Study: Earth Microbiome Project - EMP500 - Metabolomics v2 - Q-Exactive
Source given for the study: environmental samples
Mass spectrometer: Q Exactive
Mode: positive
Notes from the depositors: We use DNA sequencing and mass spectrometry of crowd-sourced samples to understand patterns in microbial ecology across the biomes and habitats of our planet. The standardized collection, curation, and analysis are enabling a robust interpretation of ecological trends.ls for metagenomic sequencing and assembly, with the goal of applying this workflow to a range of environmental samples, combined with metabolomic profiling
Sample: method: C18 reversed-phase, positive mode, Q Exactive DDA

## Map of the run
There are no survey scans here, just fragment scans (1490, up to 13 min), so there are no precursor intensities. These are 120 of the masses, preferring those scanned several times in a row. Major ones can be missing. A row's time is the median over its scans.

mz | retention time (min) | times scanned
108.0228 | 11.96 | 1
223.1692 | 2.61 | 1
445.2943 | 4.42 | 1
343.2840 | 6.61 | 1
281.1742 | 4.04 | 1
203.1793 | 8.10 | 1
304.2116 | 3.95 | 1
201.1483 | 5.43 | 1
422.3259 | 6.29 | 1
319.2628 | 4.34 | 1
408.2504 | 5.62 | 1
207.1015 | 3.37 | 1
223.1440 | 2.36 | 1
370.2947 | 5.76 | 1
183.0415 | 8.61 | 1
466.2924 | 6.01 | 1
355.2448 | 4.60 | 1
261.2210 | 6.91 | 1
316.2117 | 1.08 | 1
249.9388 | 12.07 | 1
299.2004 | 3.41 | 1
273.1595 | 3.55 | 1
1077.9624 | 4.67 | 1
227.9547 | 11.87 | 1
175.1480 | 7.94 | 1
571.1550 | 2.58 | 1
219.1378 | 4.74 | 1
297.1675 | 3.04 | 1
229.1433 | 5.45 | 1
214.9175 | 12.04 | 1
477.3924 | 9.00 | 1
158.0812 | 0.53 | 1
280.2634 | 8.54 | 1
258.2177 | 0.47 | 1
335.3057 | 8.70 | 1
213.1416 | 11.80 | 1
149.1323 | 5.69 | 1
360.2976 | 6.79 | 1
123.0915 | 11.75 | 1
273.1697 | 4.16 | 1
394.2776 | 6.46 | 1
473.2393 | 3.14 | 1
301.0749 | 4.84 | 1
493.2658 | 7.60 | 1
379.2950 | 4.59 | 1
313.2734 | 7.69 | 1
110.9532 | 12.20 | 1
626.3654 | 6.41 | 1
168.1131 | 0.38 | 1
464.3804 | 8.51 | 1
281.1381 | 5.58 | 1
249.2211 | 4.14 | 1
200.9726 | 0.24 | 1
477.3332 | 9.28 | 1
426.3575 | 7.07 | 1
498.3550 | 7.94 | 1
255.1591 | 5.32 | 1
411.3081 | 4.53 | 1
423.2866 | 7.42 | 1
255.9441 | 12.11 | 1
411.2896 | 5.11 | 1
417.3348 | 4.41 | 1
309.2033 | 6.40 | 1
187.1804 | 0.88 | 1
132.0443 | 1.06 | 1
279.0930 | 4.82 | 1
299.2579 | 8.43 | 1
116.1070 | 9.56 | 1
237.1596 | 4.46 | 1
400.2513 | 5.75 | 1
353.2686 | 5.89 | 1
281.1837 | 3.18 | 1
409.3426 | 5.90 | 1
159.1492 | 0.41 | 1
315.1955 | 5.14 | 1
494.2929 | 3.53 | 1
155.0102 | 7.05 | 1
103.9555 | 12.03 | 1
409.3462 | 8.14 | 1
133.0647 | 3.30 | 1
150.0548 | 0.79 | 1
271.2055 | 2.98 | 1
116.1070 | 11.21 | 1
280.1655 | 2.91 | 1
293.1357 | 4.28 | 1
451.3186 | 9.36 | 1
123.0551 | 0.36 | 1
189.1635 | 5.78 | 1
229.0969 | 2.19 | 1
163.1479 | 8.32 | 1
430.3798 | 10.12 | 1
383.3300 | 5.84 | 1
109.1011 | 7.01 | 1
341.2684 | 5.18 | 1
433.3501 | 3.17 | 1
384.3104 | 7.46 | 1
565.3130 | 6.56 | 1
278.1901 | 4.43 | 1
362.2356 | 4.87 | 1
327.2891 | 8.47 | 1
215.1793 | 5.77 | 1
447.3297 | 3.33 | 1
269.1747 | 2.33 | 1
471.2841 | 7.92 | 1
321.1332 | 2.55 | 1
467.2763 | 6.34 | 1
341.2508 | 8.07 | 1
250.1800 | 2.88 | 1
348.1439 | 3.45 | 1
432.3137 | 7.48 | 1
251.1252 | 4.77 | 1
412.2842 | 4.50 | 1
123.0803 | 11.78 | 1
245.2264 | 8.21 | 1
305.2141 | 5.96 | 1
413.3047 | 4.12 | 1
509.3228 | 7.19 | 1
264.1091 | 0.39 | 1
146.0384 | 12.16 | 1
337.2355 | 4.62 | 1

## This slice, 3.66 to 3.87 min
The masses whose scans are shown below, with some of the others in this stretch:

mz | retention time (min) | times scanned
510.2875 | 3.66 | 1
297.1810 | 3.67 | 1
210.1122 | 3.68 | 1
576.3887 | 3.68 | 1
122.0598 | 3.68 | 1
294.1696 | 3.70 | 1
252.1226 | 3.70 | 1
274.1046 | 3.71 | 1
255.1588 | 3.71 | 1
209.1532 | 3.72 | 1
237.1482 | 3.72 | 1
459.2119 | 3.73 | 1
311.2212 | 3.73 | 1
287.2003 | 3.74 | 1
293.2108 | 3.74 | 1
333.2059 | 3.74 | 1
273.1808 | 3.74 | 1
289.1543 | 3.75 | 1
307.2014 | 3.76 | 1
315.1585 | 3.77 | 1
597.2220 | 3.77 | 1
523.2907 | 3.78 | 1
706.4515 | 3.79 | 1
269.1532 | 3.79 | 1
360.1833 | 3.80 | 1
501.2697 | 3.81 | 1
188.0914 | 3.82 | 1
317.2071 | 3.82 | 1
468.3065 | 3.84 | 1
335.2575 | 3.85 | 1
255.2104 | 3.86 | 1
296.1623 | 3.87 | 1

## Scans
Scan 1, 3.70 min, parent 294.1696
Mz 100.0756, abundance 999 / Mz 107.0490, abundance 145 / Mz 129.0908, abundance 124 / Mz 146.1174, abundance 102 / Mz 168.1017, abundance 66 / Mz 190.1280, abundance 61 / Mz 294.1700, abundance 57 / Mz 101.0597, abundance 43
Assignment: Ion formula C16H24NO4+; adduct and structure open. Confidence 0.98.
Assigned peaks:
- 294.1700 = precursor
- 168.1017 = C9H14NO2+
- 146.1174 = C7H16NO2+
- 129.0908 = C7H13O2+
- 107.0490 = C7H7O+
- 101.0597 = C5H9O2+
- 100.0756 = C5H10NO+

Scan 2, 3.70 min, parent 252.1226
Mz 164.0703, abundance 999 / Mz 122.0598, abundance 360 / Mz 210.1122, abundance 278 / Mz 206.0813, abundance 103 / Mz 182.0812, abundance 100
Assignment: Ion formula C13H18NO4+; adduct and structure open. Confidence 1.00. Likely class: Benzene and substituted derivatives.
Assigned peaks:
- 210.1122 = C11H16NO3+
- 206.0813 = C11H12NO3+
- 182.0812 = C9H12NO3+
- 164.0703 = C9H10NO2+
- 122.0598 = C7H8NO+

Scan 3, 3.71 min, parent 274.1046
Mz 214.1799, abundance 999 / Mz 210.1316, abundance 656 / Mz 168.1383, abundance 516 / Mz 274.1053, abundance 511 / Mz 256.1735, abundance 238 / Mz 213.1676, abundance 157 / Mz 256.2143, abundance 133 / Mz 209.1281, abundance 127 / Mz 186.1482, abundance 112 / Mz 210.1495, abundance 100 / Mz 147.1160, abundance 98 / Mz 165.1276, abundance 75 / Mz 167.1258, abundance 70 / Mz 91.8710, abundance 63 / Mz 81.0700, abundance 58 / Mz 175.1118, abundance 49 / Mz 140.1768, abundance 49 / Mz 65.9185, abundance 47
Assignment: Best ion formula, uncertain: C13H17NNaO4+. Another ion of the same compound would help confirm this. Much of the strong signal is not assigned to this ion.

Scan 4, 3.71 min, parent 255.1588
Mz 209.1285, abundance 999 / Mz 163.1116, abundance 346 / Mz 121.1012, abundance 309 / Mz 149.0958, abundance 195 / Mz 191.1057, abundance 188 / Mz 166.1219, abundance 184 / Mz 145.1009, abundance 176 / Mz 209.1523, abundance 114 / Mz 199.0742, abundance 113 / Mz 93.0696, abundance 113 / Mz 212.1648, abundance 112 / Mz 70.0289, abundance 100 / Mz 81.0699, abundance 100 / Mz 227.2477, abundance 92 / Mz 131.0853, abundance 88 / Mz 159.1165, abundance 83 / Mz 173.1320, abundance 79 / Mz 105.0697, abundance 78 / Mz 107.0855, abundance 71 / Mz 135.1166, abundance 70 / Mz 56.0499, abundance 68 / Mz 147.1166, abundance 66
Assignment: Likely formula C14H22O4 ([M+H]+, ion C14H23O4+).

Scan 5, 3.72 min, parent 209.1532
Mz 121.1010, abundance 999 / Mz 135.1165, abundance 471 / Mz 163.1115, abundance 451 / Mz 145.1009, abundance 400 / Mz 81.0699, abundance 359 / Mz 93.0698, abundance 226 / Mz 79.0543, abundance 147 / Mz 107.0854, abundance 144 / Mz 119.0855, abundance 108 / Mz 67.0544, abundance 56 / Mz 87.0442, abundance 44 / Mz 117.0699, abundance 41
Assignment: Ion formula C13H21O2+; adduct and structure open. Confidence 0.99.
Assigned peaks:
- 163.1115 = C11H15O+
- 145.1009 = C11H13+
- 135.1165 = C10H15+
- 119.0855 = C9H11+
- 107.0854 = C8H11+
- 93.0698 = C7H9+
- 87.0442 = C4H7O2+
- 81.0699 = C6H9+
- 79.0543 = C6H7+
- 67.0544 = C5H7+

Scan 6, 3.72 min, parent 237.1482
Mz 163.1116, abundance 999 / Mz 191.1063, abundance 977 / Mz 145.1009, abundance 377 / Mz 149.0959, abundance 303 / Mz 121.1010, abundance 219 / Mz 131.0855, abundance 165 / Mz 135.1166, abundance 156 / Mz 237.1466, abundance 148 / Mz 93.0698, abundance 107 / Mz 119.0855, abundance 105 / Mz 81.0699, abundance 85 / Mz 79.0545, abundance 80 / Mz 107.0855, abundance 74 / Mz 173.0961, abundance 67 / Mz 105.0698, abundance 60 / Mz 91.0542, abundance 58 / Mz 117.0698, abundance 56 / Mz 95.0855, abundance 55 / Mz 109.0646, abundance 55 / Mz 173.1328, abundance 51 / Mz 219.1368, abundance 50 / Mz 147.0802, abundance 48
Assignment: Elutes with scan 4, and the two masses fit one molecule, C14H22O4, as [M+H]+ there and [M+H-H2O]+ here. That would make the ion C14H21O3+.
Ranked candidates for C14H20O3 [M+H]+:
- ethyl (Z)-7-(5-oxocyclopenten-1-yl)hept-5-enoate, CCOC(=O)CCCC=CCC1=CCCC1=O, p=15%
- something else, p=85%
Assigned peaks:
- 237.1466 = precursor
- 191.1063 = C12H15O2+
- 173.1328 = C13H17+
- 173.0961 = C12H13O+
- 163.1116 = C11H15O+
- 149.0959 = C10H13O+
- 147.0802 = C10H11O+
- 145.1009 = C11H13+
- 135.1166 = C10H15+
- 131.0855 = C10H11+
- 119.0855 = C9H11+
- 117.0698 = C9H9+
- 109.0646 = C7H9O+
- 107.0855 = C8H11+
- 105.0698 = C8H9+
- 95.0855 = C7H11+
- 93.0698 = C7H9+
- 91.0542 = C7H7+
- 81.0699 = C6H9+
- 79.0545 = C6H7+

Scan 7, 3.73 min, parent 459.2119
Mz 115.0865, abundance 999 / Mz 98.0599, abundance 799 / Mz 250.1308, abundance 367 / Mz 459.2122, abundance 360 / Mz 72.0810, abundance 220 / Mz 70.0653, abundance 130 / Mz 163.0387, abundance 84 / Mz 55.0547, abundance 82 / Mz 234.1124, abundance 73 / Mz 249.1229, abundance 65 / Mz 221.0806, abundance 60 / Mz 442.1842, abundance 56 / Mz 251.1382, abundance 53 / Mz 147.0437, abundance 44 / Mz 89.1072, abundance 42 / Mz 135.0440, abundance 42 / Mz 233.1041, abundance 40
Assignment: Best ion formula, uncertain: C24H31N2O7+. Confidence 0.54.
Assigned peaks:
- 459.2122 = precursor
- 251.1382 = C13H19N2O3+
- 250.1308 = C13H18N2O3+•
- 249.1229 = C13H17N2O3+
- 234.1124 = C13H16NO3+
- 221.0806 = C12H13O4+
- 163.0387 = C9H7O3+
- 147.0437 = C9H7O2+
- 135.0440 = C8H7O2+
- 115.0865 = C5H11N2O+
- 98.0599 = C5H8NO+
- 89.1072 = C4H13N2+
- 72.0810 = C4H10N+
- 70.0653 = C4H8N+
- 55.0547 = C4H7+

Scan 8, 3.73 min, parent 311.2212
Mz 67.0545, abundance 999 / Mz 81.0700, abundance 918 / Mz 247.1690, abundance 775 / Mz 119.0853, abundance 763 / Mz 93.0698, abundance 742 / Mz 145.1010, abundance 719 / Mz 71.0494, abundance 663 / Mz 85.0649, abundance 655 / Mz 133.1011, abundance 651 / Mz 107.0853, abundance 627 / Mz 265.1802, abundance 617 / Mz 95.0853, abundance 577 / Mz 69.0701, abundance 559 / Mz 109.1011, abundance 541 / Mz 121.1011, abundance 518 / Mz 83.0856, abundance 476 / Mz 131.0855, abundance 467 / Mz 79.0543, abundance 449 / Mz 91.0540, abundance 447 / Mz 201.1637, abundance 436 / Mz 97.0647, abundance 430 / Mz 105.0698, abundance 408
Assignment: Ion formula C18H31O4+; adduct and structure open. Confidence 1.00.
Ranked candidates for C18H30O4 [M+H]+:
- Sterebin A, CC(=O)C=CC1C(C)(O)C(O)C(O)C2C(C)(C)CCCC21C, p=10%
- something else, p=90%
Assigned peaks:
- 265.1802 = C16H25O3+
- 247.1690 = C16H23O2+
- 201.1637 = C15H21+
- 145.1010 = C11H13+
- 133.1011 = C10H13+
- 131.0855 = C10H11+
- 119.0853 = C9H11+
- 109.1011 = C8H13+
- 107.0853 = C8H11+
- 105.0698 = C8H9+
- 97.0647 = C6H9O+
- 95.0853 = C7H11+
- 93.0698 = C7H9+
- 91.0540 = C7H7+
- 85.0649 = C5H9O+
- 83.0856 = C6H11+
- 81.0700 = C6H9+
- 79.0543 = C6H7+
- 71.0494 = C4H7O+
- 69.0701 = C5H9+
- 67.0545 = C5H7+

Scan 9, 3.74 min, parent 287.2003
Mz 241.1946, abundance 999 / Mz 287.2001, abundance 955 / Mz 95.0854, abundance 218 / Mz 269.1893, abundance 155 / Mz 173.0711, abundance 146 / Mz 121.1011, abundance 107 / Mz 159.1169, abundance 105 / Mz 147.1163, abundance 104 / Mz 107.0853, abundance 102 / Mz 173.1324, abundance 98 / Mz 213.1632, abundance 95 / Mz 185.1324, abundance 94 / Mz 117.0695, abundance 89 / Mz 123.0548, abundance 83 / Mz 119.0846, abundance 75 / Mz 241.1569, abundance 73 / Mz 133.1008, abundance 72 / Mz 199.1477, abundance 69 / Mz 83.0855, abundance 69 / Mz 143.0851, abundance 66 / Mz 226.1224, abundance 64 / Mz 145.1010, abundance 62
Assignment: Ion formula C19H27O2+; adduct and structure open. Confidence 1.00.
Assigned peaks:
- 287.2001 = precursor
- 269.1893 = C19H25O+
- 241.1946 = C18H25+
- 213.1632 = C16H21+
- 199.1477 = C15H19+
- 185.1324 = C14H17+
- 173.1324 = C13H17+
- 159.1169 = C12H15+
- 147.1163 = C11H15+
- 145.1010 = C11H13+
- 143.0851 = C11H11+
- 133.1008 = C10H13+
- 119.0846 = C9H11+
- 117.0695 = C9H9+
- 107.0853 = C8H11+
- 95.0854 = C7H11+
- 83.0855 = C6H11+

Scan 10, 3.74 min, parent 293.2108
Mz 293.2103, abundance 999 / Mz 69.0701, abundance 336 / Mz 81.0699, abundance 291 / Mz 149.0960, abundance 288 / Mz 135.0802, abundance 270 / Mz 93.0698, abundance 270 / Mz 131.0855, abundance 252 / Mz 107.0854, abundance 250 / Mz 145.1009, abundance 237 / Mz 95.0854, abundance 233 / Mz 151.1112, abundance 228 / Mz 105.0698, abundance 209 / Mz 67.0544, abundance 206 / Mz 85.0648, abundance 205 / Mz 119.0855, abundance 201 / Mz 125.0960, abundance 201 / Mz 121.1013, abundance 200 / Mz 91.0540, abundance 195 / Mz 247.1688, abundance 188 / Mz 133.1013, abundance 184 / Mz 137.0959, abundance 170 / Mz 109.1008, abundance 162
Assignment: Ion formula C18H29O3+; adduct and structure open. Confidence 1.00. Likely class: Fatty Acyls.
Assigned peaks:
- 293.2103 = precursor
- 247.1688 = C16H23O2+
- 151.1112 = C10H15O+
- 149.0960 = C10H13O+
- 145.1009 = C11H13+
- 137.0959 = C9H13O+
- 135.0802 = C9H11O+
- 133.1013 = C10H13+
- 131.0855 = C10H11+
- 125.0960 = C8H13O+
- 119.0855 = C9H11+
- 109.1008 = C8H13+
- 107.0854 = C8H11+
- 105.0698 = C8H9+
- 95.0854 = C7H11+
- 93.0698 = C7H9+
- 91.0540 = C7H7+
- 85.0648 = C5H9O+
- 81.0699 = C6H9+
- 69.0701 = C5H9+
- 67.0544 = C5H7+

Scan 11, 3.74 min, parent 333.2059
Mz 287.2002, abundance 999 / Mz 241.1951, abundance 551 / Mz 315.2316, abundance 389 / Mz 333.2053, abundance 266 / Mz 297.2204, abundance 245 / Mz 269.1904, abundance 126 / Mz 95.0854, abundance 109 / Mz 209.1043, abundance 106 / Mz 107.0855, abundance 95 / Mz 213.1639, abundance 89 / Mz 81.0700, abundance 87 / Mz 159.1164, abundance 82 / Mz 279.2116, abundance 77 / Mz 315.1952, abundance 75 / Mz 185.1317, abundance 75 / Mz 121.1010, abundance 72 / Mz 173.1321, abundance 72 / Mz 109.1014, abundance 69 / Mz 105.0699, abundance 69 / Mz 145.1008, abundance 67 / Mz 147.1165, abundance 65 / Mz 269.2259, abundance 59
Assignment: Likely formula C20H28O4 ([M+H]+, ion C20H29O4+). Confidence 0.74.
Ranked candidates for C20H28O4 [M+H]+:
- Gibberellin A12, C=C1CC23CC1CCC2C1(C)CCCC(C)(C(=O)O)C1C3C(=O)O, p=12%
- something else, p=88%
Assigned peaks:
- 333.2053 = precursor
- 315.1952 = C20H27O3+
- 287.2002 = C19H27O2+
- 269.1904 = C19H25O+
- 241.1951 = C18H25+
- 213.1639 = C16H21+
- 185.1317 = C14H17+
- 173.1321 = C13H17+
- 159.1164 = C12H15+
- 147.1165 = C11H15+
- 145.1008 = C11H13+
- 109.1014 = C8H13+
- 107.0855 = C8H11+
- 105.0699 = C8H9+
- 95.0854 = C7H11+
- 81.0700 = C6H9+

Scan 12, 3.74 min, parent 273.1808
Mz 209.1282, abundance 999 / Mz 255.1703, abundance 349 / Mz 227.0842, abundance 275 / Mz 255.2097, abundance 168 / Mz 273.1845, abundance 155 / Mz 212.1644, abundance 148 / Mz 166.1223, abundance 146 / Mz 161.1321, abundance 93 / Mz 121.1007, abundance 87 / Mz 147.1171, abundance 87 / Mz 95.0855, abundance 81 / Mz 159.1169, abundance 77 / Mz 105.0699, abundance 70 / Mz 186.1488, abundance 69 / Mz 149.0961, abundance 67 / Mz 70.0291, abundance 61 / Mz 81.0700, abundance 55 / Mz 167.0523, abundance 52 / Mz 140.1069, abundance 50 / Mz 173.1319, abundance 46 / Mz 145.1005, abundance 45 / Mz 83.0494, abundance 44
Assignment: Likely formula C13H24N2O4 ([M+H]+, ion C13H25N2O4+). This scan alone may not settle the call. Confidence 0.75.
Assigned peaks:
- 255.1703 = C13H23N2O3+
- 212.1644 = C12H22NO2+
- 209.1282 = C11H17N2O2+
- 186.1488 = C10H20NO2+
- 166.1223 = C10H16NO+
- 161.1321 = C12H17+
- 159.1169 = C12H15+
- 149.0961 = C10H13O+
- 147.1171 = C11H15+
- 145.1005 = C11H13+
- 140.1069 = C8H14NO+
- 105.0699 = C8H9+
- 95.0855 = C7H11+
- 83.0494 = C5H7O+
- 81.0700 = C6H9+
- 70.0291 = C3H4NO+

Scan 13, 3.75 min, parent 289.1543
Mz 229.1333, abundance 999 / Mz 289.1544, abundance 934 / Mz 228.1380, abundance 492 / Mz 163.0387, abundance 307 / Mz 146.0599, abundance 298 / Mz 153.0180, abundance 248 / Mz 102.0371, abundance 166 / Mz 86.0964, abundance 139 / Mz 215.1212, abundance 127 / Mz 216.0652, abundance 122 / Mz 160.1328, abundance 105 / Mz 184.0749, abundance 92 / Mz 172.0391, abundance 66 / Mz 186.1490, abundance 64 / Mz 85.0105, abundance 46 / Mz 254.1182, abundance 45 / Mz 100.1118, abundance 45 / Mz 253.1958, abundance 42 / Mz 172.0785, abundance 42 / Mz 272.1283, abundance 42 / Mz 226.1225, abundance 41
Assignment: Likely formula C16H20N2O3 ([M+H]+, ion C16H21N2O3+). Confidence 0.82.
Assigned peaks:
- 289.1544 = precursor
- 272.1283 = C16H18NO3+
- 254.1182 = C16H16NO2+
- 229.1333 = C14H17N2O+
- 228.1380 = C15H18NO+
- 226.1225 = C15H16NO+
- 216.0652 = C12H10NO3+
- 184.0749 = C12H10NO+
- 172.0391 = C10H6NO2+
- 163.0387 = C9H7O3+
- 146.0599 = C9H8NO+
- 100.1118 = C6H14N+
- 86.0964 = C5H12N+

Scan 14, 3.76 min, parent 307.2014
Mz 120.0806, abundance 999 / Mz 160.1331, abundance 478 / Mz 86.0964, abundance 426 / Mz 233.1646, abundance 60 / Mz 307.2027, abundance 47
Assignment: Likely formula C17H26N2O3 ([M+H]+, ion C17H27N2O3+). Confidence 0.99. Likely class: Carboxylic acids and derivatives.
Ranked candidates for C17H26N2O3 [M+H]+:
- CCOC(=O)C(CC(C)C)NC(=O)C(N)Cc1ccccc1 (in silico), p=20%
- something else, p=80%
Assigned peaks:
- 307.2027 = precursor
- 233.1646 = C14H21N2O+
- 160.1331 = C8H18NO2+
- 120.0806 = C8H10N+
- 86.0964 = C5H12N+

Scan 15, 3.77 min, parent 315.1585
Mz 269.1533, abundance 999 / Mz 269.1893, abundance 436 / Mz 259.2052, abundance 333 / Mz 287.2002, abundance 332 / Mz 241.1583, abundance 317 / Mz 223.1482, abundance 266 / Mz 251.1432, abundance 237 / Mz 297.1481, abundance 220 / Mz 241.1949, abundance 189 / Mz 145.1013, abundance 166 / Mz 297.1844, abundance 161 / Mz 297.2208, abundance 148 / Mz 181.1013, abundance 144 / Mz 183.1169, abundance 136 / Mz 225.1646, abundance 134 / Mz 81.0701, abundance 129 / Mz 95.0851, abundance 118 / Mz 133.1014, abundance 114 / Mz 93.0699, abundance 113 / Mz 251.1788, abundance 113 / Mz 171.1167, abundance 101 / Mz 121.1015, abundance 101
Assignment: Ion formula C19H23O4+; adduct and structure open. Confidence 0.99.
Ranked candidates:
- Gibberellin A4, C=C1CC23CC1CCC2C12CCC(O)C(C)(C(=O)O1)C2C3C(=O)O as [M+H-H2O]+, p=8%
- 2,3-Didehydro-gibberellin A9, C=C1CC23CC1CCC2C12CC=CC(C)(C(=O)O1)C2C3C(=O)O as [M+H]+, p=4%
- something else, p=88%
Assigned peaks:
- 297.1481 = C19H21O3+
- 269.1533 = C18H21O2+
- 251.1432 = C18H19O+
- 241.1583 = C17H21O+
- 225.1646 = C17H21+
- 223.1482 = C17H19+
- 183.1169 = C14H15+
- 181.1013 = C14H13+
- 171.1167 = C13H15+
- 145.1013 = C11H13+
- 133.1014 = C10H13+
- 95.0851 = C7H11+
- 93.0699 = C7H9+
- 81.0701 = C6H9+

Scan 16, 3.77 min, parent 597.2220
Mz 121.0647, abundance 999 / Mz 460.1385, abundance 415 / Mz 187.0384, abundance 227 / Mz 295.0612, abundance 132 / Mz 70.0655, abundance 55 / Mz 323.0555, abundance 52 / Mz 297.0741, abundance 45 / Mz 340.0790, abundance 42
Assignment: Likely formula C34H32N2O8 ([M+H]+, ion C34H33N2O8+). Confidence 0.95.
Ranked candidates for C34H32N2O8 [M+H]+:
- Cannabisin B, O=C(NCCc1ccc(O)cc1)C1=Cc2cc(O)c(O)cc2C(c2ccc(O)c(O)c2)C1C(=O)NCCc1ccc(O)cc1, p=52%
- O=C(C=C1c2ccc(O)c(O)c2C(c2ccc(O)c(O)c2)C1C(=O)NCCc1ccc(O)cc1)NCCc1ccc(O)cc1, p=5%
- O=C(C=C1c2cc(O)c(O)cc2C(c2ccc(O)c(O)c2)C1C(=O)NCCc1ccc(O)cc1)NCCc1ccc(O)cc1, p=4%
- O=C(NCCc1ccc(O)cc1)C1C(=Cc2ccc(O)c(O)c2)C(=O)N(CCc2ccc(O)cc2)C1c1ccc(O)c(O)c1, p=3%
- something else, p=36%
Assigned peaks:
- 460.1385 = C26H22NO7+
- 323.0555 = C18H11O6+
- 187.0384 = C11H7O3+
- 121.0647 = C8H9O+
- 70.0655 = C4H8N+

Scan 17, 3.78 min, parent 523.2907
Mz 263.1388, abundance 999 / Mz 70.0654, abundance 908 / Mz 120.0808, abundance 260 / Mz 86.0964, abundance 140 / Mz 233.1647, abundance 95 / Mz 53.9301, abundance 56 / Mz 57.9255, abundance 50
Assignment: Ion formula C29H39N4O5+; adduct and structure open. Confidence 0.99.
Assigned peaks:
- 263.1388 = C14H19N2O3+
- 233.1647 = C14H21N2O+
- 120.0808 = C8H10N+
- 86.0964 = C5H12N+
- 70.0654 = C4H8N+

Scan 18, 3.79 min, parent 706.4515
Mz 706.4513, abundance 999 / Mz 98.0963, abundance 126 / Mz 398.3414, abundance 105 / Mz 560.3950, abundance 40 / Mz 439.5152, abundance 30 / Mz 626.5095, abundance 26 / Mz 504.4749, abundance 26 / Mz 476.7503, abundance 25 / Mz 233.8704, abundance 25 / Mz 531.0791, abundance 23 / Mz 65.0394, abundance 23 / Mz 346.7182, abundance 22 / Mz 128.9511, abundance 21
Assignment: Best ion formula, uncertain: C39H64NO10+. This scan alone may not settle the call. Confidence 0.70.
Assigned peaks:
- 706.4513 = precursor
- 560.3950 = C33H54NO6+
- 398.3414 = C27H44NO+
- 98.0963 = C6H12N+
- 65.0394 = C5H5+

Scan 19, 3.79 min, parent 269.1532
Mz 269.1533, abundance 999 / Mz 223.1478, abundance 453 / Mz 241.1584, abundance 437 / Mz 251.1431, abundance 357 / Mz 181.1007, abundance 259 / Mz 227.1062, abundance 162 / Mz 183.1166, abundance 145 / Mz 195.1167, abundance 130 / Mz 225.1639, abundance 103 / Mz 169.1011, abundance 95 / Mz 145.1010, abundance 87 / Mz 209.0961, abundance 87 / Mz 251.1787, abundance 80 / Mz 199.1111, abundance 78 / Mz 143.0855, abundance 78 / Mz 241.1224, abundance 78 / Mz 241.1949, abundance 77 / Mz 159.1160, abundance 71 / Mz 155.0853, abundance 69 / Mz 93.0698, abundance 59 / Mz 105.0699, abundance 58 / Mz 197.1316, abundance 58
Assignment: Ion formula C18H21O2+; adduct and structure open. Confidence 1.00.
Assigned peaks:
- 269.1533 = precursor
- 251.1431 = C18H19O+
- 241.1584 = C17H21O+
- 241.1224 = C16H17O2+
- 227.1062 = C15H15O2+
- 225.1639 = C17H21+
- 223.1478 = C17H19+
- 209.0961 = C15H13O+
- 199.1111 = C14H15O+
- 197.1316 = C15H17+
- 195.1167 = C15H15+
- 183.1166 = C14H15+
- 181.1007 = C14H13+
- 169.1011 = C13H13+
- 159.1160 = C12H15+
- 155.0853 = C12H11+
- 145.1010 = C11H13+
- 143.0855 = C11H11+
- 105.0699 = C8H9+
- 93.0698 = C7H9+

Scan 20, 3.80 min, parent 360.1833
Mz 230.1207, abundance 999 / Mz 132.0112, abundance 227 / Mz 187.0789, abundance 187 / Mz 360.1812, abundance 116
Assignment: Best ion formula, uncertain: C17H30NO5S+. This scan alone may not settle the call. Confidence 0.72.
Assigned peaks:
- 360.1812 = precursor
- 230.1207 = C11H20NO2S+
- 187.0789 = C9H15O2S+
- 132.0112 = C4H6NO2S+

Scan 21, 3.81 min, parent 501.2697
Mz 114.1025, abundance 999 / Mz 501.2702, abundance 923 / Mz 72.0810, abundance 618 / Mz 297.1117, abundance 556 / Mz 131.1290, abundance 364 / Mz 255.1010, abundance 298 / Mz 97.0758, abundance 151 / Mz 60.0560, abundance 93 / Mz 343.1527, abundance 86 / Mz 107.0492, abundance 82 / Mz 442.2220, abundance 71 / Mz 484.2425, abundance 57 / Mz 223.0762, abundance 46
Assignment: Best ion formula, uncertain: C26H37N4O6+. Another ion of the same compound would help confirm this. Confidence 0.54.
Assigned peaks:
- 501.2702 = precursor
- 484.2425 = C26H34N3O6+
- 442.2220 = C25H32NO6+
- 297.1117 = C18H17O4+
- 255.1010 = C16H15O3+
- 223.0762 = C15H11O2+
- 131.1290 = C5H15N4+
- 114.1025 = C5H12N3+
- 107.0492 = C7H7O+
- 97.0758 = C5H9N2+
- 72.0810 = C4H10N+

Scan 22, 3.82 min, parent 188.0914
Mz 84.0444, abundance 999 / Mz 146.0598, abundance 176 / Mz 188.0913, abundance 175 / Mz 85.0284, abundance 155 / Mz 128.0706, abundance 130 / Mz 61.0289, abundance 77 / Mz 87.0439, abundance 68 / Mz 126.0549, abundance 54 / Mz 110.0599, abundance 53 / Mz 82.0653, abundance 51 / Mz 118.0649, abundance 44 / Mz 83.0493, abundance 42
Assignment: Ion formula C8H14NO4+; adduct and structure open. Confidence 1.00. Likely class: Organooxygen compounds.
Assigned peaks:
- 188.0913 = precursor
- 128.0706 = C6H10NO2+
- 126.0549 = C6H8NO2+
- 110.0599 = C6H8NO+
- 87.0439 = C4H7O2+
- 85.0284 = C4H5O2+
- 84.0444 = C4H6NO+
- 83.0493 = C5H7O+
- 82.0653 = C5H8N+
- 61.0289 = C2H5O2+

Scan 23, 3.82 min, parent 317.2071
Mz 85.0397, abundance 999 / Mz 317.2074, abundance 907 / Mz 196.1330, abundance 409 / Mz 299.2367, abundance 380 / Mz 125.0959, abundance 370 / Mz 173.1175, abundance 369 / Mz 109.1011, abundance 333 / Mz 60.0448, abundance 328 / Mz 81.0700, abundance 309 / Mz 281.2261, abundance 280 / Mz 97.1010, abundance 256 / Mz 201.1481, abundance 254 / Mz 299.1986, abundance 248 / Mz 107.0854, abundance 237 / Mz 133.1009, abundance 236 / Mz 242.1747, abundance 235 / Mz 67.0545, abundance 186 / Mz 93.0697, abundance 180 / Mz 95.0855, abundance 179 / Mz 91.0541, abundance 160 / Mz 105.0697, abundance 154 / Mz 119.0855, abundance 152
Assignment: Mass differences fit C2H5NO2 to 242.1747. By mass alone: 173.1175 C9H17O3+, 133.1009 C10H13+, 125.0959 C8H13O+, 119.0855 C9H11+, 109.1011 C8H13+, 107.0854 C8H11+, 105.0697 C8H9+, 97.1010 C7H13+, 95.0855 C7H11+, 93.0697 C7H9+, 91.0541 C7H7+, 85.0397 C3H5N2O+, 81.0700 C6H9+, 67.0545 C5H7+, 60.0448 C2H6NO+.

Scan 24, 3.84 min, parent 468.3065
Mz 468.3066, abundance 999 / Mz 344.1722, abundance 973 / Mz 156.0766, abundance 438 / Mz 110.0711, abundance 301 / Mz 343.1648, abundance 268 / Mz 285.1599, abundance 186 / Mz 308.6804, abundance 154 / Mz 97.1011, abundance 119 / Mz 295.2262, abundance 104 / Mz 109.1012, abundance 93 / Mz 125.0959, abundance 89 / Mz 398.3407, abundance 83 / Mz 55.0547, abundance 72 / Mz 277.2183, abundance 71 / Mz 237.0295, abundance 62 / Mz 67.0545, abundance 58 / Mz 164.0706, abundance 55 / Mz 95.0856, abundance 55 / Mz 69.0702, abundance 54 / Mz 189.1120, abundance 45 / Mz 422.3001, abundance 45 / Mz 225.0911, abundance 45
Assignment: Ion formula C24H42N3O6+; adduct and structure open. This scan alone may not settle the call.

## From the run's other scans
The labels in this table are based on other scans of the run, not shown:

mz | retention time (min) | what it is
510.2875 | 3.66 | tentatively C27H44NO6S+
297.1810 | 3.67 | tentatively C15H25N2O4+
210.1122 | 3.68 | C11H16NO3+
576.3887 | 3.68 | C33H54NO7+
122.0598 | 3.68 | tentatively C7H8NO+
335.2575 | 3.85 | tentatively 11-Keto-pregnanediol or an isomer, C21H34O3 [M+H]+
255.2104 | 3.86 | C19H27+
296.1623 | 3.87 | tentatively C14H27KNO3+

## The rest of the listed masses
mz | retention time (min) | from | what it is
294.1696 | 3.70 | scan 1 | C16H24NO4+
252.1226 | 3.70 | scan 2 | C13H18NO4+
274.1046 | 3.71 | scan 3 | tentatively C13H17NNaO4+ (the spectrum may be mixed)
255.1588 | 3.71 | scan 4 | probably C14H22O4 [M+H]+
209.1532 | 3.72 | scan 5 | C13H21O2+
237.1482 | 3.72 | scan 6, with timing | probably [M+H-H2O]+ of the molecule that gives 255.1588 (C14H22O4)
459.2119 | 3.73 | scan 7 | tentatively C24H31N2O7+
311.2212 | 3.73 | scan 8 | C18H31O4+
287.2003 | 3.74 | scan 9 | C19H27O2+
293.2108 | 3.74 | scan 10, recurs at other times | C18H29O3+ (perhaps background, or a peak's tail)
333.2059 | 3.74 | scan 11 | probably C20H28O4 [M+H]+
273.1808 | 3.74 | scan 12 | probably C13H24N2O4 [M+H]+
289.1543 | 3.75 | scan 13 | probably C16H20N2O3 [M+H]+
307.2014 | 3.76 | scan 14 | probably C17H26N2O3 [M+H]+
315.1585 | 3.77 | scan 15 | C19H23O4+
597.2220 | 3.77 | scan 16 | probably C34H32N2O8 [M+H]+
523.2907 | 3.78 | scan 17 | C29H39N4O5+
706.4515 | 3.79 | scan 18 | tentatively C39H64NO10+
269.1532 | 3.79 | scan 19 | C18H21O2+
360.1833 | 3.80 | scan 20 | tentatively C17H30NO5S+
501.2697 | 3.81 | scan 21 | tentatively C26H37N4O6+
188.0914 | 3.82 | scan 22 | C8H14NO4+
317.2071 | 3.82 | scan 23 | no label
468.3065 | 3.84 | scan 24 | probably C24H42N3O6+

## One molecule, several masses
- At 3.71 min, 2 masses probably come from one molecule, C14H22O4: 255.1588 [M+H]+ and 237.1482 [M+H-H2O]+.